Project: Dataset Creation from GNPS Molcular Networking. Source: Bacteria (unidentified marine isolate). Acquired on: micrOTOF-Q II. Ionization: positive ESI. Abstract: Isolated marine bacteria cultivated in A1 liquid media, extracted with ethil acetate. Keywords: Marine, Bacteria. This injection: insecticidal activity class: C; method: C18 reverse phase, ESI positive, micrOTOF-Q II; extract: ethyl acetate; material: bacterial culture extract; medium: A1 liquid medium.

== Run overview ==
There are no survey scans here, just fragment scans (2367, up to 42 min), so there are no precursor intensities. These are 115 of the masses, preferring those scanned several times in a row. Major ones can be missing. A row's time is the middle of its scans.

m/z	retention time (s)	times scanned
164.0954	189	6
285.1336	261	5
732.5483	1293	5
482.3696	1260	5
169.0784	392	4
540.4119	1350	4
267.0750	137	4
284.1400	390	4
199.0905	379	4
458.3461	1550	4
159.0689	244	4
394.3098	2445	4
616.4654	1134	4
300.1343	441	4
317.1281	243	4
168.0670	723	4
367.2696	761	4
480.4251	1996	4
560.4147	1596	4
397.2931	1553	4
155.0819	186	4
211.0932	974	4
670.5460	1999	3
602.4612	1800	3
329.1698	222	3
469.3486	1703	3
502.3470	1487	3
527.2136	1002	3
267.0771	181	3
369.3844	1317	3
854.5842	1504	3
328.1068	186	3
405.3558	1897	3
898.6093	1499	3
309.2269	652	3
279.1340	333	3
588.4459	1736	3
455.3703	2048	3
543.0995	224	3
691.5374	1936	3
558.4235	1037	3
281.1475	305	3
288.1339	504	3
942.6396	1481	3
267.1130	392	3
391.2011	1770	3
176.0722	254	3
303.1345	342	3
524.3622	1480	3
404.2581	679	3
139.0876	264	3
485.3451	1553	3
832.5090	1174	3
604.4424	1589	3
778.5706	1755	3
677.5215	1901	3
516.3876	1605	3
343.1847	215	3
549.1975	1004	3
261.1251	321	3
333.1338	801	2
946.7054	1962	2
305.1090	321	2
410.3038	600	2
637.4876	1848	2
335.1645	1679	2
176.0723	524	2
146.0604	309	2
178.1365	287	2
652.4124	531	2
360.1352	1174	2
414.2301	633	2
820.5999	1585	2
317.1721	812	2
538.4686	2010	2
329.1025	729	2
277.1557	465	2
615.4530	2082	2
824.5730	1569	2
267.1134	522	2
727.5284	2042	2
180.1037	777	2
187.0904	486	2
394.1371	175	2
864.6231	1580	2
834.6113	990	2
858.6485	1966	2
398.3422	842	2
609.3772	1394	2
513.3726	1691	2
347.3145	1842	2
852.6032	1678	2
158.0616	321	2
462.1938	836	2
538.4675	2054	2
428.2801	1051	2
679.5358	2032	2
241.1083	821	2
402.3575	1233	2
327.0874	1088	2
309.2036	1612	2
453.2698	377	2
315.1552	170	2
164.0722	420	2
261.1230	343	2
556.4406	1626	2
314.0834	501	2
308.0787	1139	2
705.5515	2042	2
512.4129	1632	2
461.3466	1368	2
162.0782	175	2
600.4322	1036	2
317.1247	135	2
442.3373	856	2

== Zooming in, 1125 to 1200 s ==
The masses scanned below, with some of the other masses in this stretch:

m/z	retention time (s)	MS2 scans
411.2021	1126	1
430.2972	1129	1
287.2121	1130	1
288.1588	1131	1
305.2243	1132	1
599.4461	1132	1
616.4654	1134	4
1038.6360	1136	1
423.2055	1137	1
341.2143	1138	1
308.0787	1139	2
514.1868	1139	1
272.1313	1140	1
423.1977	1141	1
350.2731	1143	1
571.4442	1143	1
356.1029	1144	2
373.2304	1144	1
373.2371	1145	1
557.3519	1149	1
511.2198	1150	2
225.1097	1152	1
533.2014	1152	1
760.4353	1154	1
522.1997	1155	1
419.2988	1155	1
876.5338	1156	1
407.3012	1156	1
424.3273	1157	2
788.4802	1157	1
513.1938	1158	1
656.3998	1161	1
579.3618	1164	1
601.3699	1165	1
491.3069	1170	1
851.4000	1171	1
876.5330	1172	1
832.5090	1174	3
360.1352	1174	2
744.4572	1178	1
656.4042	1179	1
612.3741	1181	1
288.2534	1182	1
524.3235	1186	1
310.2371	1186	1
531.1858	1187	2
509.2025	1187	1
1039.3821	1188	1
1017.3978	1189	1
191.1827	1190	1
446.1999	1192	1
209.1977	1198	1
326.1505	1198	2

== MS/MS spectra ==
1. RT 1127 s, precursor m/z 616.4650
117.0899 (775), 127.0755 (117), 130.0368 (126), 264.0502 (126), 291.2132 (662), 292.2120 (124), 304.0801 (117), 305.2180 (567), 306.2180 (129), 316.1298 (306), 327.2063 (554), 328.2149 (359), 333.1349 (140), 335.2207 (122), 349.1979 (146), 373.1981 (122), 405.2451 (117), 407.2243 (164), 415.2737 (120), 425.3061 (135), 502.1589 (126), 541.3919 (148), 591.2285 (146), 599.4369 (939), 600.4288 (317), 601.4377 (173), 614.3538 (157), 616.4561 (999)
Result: Neutral losses: NH3 to 599.4369. Formula candidates: C36H62N3O5+, score 0.31; C34H67NO6P+, score 0.10. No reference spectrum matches.

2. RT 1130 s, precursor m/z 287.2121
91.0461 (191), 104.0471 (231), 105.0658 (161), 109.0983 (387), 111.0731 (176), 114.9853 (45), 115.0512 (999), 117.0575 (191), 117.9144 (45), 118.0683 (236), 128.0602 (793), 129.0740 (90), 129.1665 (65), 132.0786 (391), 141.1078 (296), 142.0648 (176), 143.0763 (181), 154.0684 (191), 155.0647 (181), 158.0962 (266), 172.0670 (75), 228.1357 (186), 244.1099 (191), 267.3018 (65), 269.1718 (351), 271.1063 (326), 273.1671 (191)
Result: Tentative composition C18H27N2O+. Some main peaks are unassigned, so the spectrum may be mixed.

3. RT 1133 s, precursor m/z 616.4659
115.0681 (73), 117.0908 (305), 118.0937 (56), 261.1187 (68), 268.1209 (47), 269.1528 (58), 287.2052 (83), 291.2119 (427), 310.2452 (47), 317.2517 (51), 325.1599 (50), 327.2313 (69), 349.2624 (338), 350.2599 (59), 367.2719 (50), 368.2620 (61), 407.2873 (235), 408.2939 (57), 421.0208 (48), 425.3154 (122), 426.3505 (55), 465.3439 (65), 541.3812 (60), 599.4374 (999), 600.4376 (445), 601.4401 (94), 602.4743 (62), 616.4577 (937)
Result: Neutral losses: NH3 to 599.4374. Formula candidates: C36H62N3O5+, score 0.54; C34H67NO6P+, score 0.27. If right, neutral C36H58N2O5, [M+NH4]+. Assuming C36H62N3O5+: fragment formulas: 600.4376 C35H58N3O5+, 599.4374 C36H59N2O5+, 541.3812 C34H53O5+, 426.3505 C27H44N3O+, 425.3154 C27H41N2O2+, 407.2873 C23H39N2O4+, 367.2719 C24H35N2O+, 327.2313 C22H31O2+, 325.1599 C24H21O+, 310.2452 C17H32N3O2+, 269.1528 C18H21O2+, 117.0908 C6H13O2+. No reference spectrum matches.

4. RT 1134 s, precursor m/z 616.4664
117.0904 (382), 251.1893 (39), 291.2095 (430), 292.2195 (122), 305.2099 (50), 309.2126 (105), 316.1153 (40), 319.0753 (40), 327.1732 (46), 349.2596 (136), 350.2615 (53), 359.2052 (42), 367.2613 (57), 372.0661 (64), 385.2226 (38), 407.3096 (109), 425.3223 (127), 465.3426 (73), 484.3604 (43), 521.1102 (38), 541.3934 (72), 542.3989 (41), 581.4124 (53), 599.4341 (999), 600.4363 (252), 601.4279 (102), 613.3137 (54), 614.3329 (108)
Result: Neutral losses: NH3 to 599.4341. Formula candidates: C34H67NO6P+, score 0.17. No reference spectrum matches.

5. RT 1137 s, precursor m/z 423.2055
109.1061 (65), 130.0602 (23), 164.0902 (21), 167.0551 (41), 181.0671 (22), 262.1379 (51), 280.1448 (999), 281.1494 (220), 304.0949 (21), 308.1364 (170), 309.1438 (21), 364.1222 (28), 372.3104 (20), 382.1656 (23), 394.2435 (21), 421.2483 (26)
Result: Ion C23H27N4O4+, likely [M+H]+ of C23H26N4O4; structure open. Likely class: Carboxylic acids and derivatives. A better scan would help confirm this.
Ranked candidates for C23H26N4O4 [M+H]+: CCC(C)C(NC(=O)c1cc2c(cn1)[nH]c1ccccc12)C(=O)N1CCCC1C(=O)O 0.15 | CC(C)CC(NC(=O)c1cc2c(cn1)[nH]c1ccccc12)C(=O)N1CCCC1C(=O)O 0.12 | something else 0.73
Peaks: m/z 167.0551 C6H7N4O2+ | m/z 280.1448 C17H18N3O+ (C6H9NO3 lost) | m/z 308.1364 C18H18N3O2+ (C5H9NO2 lost)

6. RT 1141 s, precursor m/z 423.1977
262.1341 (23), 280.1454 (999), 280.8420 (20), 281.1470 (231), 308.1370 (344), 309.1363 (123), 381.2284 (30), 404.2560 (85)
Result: Ion C23H27N4O4+, likely [M+H]+ of C23H26N4O4; structure open. Likely class: Carboxylic acids and derivatives.
Ranked candidates for C23H26N4O4 [M+H]+: CCC(C)C(NC(=O)c1cc2c(cn1)[nH]c1ccccc12)C(=O)N1CCCC1C(=O)O 0.18 | CC(C)CC(NC(=O)c1cc2c(cn1)[nH]c1ccccc12)C(=O)N1CCCC1C(=O)O 0.15 | something else 0.67
Peaks: m/z 280.1454 C17H18N3O+ (C6H9NO3 lost) | m/z 308.1370 C18H18N3O2+ (C5H9NO2 lost)

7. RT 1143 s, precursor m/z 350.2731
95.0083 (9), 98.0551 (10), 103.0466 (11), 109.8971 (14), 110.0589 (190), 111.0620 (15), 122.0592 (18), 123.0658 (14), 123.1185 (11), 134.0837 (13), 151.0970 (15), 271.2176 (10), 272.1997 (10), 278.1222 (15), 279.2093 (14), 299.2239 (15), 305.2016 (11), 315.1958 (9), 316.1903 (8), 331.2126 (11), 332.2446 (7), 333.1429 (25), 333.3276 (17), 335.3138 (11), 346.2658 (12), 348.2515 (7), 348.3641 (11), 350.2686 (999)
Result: Formula candidates: C21H36NO3+, score 0.14. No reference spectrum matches.

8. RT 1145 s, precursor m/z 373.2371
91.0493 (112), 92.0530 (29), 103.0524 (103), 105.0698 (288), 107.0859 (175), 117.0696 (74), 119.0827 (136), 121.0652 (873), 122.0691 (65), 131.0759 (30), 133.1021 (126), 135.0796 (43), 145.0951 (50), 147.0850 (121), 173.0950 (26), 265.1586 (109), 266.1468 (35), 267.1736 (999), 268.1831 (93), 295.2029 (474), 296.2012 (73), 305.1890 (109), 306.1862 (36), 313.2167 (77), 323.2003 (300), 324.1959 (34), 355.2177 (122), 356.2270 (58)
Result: Ion C23H33O4+, likely [M+H]+ of C23H32O4; structure open.
Ranked candidates for C23H32O4 [M+H]+: COC(=O)C(C)C1CCC2C3CCC4=CC(=O)C=CC4(C)C3CC(O)C12C (in silico) 0.19 | COC(=O)C1(C)C(C)CC2C3CCC4=CC(=O)C=CC4(C)C3C(O)CC21C 0.03 | something else 0.78
Peaks: m/z 103.0524 C8H7+ | m/z 105.0698 C8H9+ | m/z 107.0859 C8H11+ | m/z 117.0696 C9H9+ | m/z 121.0652 C8H9O+ | m/z 133.1021 C10H13+ | m/z 135.0796 C9H11O+ | m/z 267.1736 C19H23O+ (C4H10O3 lost) | m/z 295.2029 C21H27O+ (C2H6O3 lost) | m/z 305.1890 C22H25O+ | m/z 313.2167 C21H29O2+ (C2H4O2 lost) | m/z 323.2003 C22H27O2+

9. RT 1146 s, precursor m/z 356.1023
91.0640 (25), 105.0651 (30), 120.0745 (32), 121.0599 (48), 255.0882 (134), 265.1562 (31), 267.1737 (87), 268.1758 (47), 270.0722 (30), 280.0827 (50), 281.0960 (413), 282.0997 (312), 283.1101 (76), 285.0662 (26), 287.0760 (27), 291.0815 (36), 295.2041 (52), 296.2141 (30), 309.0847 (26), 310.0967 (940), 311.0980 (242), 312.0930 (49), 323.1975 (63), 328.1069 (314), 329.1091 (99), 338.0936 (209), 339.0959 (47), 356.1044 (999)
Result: Ion C21H14N3O3+, likely [M+H]+ of C21H13N3O3; structure open.
Ranked candidates for C21H13N3O3 [M+H]+: O=C(O)c1cc2c([nH]c3ccccc32)c(=O)c(-c2c[nH]c3ccccc23)n1 0.33 | Pityriacitrin B, O=C(O)c1cc2c([nH]c3ccccc32)c(C(=O)c2c[nH]c3ccccc23)n1 0.04 | something else 0.63
Peaks: m/z 282.0997 C19H12N3+ (C2H2O3 lost) | m/z 310.0967 C20H12N3O+ (CH2O2 lost) | m/z 328.1069 C20H14N3O2+ (CO lost) | m/z 338.0936 C21H12N3O2+ (H2O lost) | m/z 356.1044 C21H14N3O3+ precursor

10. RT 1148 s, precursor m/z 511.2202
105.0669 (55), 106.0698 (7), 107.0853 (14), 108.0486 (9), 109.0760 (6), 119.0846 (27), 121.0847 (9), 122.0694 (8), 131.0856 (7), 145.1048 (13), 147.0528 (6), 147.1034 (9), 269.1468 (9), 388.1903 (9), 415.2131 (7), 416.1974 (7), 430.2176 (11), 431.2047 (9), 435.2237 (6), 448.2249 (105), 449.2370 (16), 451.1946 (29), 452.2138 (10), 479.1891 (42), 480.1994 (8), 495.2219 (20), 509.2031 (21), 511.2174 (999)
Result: Neutral losses: CH4O to 479.1891, C2H4O2 to 451.1946. Fragments with one fitting formula: 121.0847 C5H13O3+. Formula: undetermined. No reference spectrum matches.

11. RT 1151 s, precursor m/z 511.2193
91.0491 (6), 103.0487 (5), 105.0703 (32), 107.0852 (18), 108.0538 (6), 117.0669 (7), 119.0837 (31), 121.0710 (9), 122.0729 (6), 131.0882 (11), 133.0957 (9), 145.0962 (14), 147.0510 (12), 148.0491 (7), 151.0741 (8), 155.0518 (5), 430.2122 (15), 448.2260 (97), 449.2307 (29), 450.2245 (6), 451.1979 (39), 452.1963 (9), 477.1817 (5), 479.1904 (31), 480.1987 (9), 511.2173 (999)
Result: Neutral losses: CH4O to 479.1904, C2H4O2 to 451.1979. Formula: undetermined. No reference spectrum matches.

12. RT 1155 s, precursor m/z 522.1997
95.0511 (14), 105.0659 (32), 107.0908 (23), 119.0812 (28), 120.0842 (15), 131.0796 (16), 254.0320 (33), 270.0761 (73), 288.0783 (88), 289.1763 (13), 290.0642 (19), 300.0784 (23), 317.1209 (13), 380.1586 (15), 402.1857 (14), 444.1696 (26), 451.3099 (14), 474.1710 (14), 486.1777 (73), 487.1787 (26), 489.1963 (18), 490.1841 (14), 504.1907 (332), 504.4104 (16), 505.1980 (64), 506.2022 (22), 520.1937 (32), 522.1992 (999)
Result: Neutral losses: H2O to 504.1907, 2 H2O to 486.1777. Formula candidates: C24H33N3O8P+, score 0.33. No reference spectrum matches.

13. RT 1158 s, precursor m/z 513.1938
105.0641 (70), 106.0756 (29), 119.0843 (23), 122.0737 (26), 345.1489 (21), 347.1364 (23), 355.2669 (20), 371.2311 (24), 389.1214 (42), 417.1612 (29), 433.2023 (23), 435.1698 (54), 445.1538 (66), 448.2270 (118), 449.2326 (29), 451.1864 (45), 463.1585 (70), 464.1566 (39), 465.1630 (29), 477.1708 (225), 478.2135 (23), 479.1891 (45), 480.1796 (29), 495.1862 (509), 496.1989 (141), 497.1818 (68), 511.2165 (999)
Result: Neutral losses: 2 H2O to 477.1708. Fragments with one fitting formula: 105.0641 C3H9N2O2+. Formula: undetermined. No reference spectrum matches.

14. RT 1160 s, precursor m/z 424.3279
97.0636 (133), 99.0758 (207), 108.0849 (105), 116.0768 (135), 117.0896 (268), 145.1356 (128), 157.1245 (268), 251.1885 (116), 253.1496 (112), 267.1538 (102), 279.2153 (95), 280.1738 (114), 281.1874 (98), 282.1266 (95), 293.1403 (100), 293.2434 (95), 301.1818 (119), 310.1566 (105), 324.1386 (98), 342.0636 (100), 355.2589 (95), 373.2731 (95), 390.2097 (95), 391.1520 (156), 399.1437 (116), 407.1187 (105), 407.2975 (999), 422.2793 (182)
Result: Neutral losses: NH3 to 407.2975. Formula: undetermined. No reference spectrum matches.

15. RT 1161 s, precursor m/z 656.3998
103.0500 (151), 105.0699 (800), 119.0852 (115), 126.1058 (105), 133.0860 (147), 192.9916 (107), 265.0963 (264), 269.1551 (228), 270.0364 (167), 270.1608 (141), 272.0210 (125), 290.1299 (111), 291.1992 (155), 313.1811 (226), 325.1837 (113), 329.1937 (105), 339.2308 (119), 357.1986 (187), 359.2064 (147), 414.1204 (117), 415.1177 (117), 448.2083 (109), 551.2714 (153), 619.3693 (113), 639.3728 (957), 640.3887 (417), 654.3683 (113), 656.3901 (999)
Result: Neutral losses: NH3 to 639.3728. Fragments with one fitting formula: 105.0699 C8H9+. Formula: undetermined. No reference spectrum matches.

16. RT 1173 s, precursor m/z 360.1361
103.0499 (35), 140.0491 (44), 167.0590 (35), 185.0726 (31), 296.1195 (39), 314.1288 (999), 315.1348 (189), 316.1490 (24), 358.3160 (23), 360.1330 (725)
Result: Tentatively O=C(NC(Cc1ccccc1)C(=O)O)c1nccc2c1[nH]c1ccccc12 (C21H17N3O3, [M+H]+). Likely class: Carboxylic acids and derivatives.
Ranked candidates for C21H17N3O3 [M+H]+: O=C(NC(Cc1ccccc1)C(=O)O)c1nccc2c1[nH]c1ccccc12 0.65 | O=C(NC(Cc1ccccc1)C(=O)O)c1cc2c(cn1)[nH]c1ccccc12 0.04 | something else 0.31
Peaks: m/z 140.0491 C10H6N+ | m/z 314.1288 C20H16N3O+ (CH2O2 lost) | m/z 360.1330 C21H18N3O3+ precursor

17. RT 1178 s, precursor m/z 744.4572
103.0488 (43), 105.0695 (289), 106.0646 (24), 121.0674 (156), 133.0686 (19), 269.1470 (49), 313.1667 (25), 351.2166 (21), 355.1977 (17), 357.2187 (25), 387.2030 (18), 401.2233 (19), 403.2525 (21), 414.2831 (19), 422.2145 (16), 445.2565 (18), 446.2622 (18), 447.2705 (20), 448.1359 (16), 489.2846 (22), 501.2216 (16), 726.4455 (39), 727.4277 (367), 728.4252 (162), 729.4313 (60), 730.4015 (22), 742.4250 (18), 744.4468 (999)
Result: Neutral losses: NH3 to 727.4277, H2O to 726.4455. Formula candidates: C45H60F2N3O4+, score 0.09. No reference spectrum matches.

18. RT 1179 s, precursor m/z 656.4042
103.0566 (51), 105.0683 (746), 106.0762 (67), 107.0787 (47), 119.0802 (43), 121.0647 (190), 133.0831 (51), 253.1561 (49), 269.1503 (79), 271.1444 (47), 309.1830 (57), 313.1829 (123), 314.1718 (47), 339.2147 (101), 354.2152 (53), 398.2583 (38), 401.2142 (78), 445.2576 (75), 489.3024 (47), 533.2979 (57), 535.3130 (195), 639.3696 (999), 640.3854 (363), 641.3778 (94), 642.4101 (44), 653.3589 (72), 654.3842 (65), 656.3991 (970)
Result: Neutral losses: NH3 to 639.3696. Formula candidates: C34H58NO11+, score 0.17. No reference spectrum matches.

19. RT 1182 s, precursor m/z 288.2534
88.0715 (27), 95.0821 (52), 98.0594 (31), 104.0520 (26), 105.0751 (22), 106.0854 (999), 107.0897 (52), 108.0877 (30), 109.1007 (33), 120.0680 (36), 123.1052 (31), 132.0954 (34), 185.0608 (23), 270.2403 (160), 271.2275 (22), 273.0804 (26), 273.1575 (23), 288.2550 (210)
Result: Ion C16H34NO3+, likely [M+H]+ of C16H33NO3; structure open. Likely class: Fatty Acyls.
Ranked candidates for C16H33NO3 [M+H]+: Lauryl diethanolamide, CCCCCCCCCCCC(=O)N(CCO)CCO 0.35 | N-[2-(2-hydroxyethoxy)ethyl]dodecanamide, CCCCCCCCCCCC(=O)NCCOCCO 0.03 | something else 0.62
Peaks: m/z 106.0854 C4H12NO2+ (C12H22O lost) | m/z 270.2403 C16H32NO2+ (H2O lost) | m/z 288.2550 C16H34NO3+ precursor

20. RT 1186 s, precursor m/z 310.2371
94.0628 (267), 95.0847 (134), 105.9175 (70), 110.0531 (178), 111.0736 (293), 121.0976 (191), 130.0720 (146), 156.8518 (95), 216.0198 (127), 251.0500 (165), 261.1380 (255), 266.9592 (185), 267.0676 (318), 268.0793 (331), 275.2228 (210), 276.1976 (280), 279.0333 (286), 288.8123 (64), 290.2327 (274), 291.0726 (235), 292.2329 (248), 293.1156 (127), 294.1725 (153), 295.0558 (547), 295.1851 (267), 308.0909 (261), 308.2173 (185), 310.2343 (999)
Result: Elutes with scan 19, and the two masses fit one molecule, C16H33NO3, as [M+H]+ there and [M+Na]+ here. So this ion is probably C16H33NNaO3+.

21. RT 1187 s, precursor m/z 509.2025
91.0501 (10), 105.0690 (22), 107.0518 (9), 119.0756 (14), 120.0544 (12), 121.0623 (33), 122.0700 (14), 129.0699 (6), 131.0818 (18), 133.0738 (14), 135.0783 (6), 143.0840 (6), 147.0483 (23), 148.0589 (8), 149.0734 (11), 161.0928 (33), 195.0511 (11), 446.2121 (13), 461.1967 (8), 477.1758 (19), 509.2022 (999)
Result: Neutral losses: CH4O to 477.1758, CH4S to 461.1967. Formula: undetermined. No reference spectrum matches.

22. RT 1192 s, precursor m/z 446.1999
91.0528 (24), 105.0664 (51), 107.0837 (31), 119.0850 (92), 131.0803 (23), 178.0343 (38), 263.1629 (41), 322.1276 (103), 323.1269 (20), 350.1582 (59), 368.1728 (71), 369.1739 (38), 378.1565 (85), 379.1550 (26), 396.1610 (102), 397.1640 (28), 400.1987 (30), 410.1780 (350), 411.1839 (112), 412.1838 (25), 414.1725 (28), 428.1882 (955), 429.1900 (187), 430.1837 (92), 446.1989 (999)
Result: Neutral losses: H2O to 428.1882, 2 H2O to 410.1780. Formula candidates: C20H32NO10+, score 0.83. Assuming C20H32NO10+: assigned ions: 428.1882 C20H30NO9+, 410.1780 C20H28NO8+, 396.1610 C19H26NO8+, 378.1565 C19H24NO7+, 368.1728 C18H26NO7+, 350.1582 C18H24NO6+, 263.1629 C16H23O3+, 178.0343 C5H8NO6+, 119.0850 C9H11+. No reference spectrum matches.

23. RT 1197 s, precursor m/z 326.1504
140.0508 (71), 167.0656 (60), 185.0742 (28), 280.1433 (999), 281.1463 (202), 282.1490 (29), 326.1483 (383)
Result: Ion C18H20N3O3+, likely [M+H]+ of C18H19N3O3; structure open.
Ranked candidates for C18H19N3O3 [M+H]+: CC(C)CC(NC(=O)c1cc2c(cn1)[nH]c1ccccc12)C(=O)O 0.09 | CCC(C)C(NC(=O)c1cc2c(cn1)[nH]c1ccccc12)C(=O)O 0.05 | something else 0.86
Peaks: m/z 280.1433 C17H18N3O+ (CH2O2 lost) | m/z 326.1483 C18H20N3O3+ precursor

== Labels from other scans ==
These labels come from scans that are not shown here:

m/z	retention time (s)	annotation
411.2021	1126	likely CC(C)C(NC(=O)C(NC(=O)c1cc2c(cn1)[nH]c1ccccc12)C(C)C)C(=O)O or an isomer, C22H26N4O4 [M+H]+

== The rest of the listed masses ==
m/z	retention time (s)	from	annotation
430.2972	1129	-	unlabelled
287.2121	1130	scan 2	tentatively C18H27N2O+ (the spectrum may be mixed)
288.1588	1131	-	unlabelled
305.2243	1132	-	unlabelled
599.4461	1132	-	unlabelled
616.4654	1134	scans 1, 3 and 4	unlabelled
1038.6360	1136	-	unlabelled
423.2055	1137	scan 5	probably C23H26N4O4 [M+H]+
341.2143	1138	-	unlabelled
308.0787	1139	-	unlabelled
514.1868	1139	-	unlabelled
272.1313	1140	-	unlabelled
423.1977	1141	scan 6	probably C23H26N4O4 [M+H]+
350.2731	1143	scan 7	unlabelled
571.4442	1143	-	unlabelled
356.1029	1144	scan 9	probably C21H13N3O3 [M+H]+
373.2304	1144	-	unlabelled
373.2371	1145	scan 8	probably C23H32O4 [M+H]+
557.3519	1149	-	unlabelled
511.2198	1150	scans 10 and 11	unlabelled
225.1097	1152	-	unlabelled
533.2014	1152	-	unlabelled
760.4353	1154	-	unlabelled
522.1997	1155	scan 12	unlabelled
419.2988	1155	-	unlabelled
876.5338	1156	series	likely a PEG-type polymer or detergent, one of a series with steps of C2H4O
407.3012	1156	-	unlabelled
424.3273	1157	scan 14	unlabelled
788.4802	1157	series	likely a PEG-type polymer or detergent, one of a series with steps of C2H4O
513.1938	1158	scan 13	unlabelled
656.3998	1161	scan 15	unlabelled
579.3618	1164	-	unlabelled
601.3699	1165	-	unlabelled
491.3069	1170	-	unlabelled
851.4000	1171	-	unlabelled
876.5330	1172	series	likely a PEG-type polymer or detergent, one of a series with steps of C2H4O
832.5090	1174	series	likely a PEG-type polymer or detergent, one of a series with steps of C2H4O
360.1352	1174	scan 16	tentatively O=C(NC(Cc1ccccc1)C(=O)O)c1nccc2c1[nH]c1ccccc12, C21H17N3O3 [M+H]+
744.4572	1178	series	likely a PEG-type polymer or detergent, one of a series with steps of C2H4O
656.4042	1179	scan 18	unlabelled
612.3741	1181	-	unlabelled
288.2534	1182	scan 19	probably C16H33NO3 [M+H]+
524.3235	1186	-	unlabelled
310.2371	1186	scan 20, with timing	probably [M+Na]+ of the molecule that gives 288.2534 (C16H33NO3)
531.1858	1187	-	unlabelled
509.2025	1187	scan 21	unlabelled
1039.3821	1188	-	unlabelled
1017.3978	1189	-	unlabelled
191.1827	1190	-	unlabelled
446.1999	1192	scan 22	unlabelled
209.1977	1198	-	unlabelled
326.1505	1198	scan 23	probably C18H19N3O3 [M+H]+

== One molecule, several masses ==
- At 1182 s, 2 masses probably come from one molecule, C16H33NO3: 288.2534 [M+H]+ and 310.2371 [M+Na]+.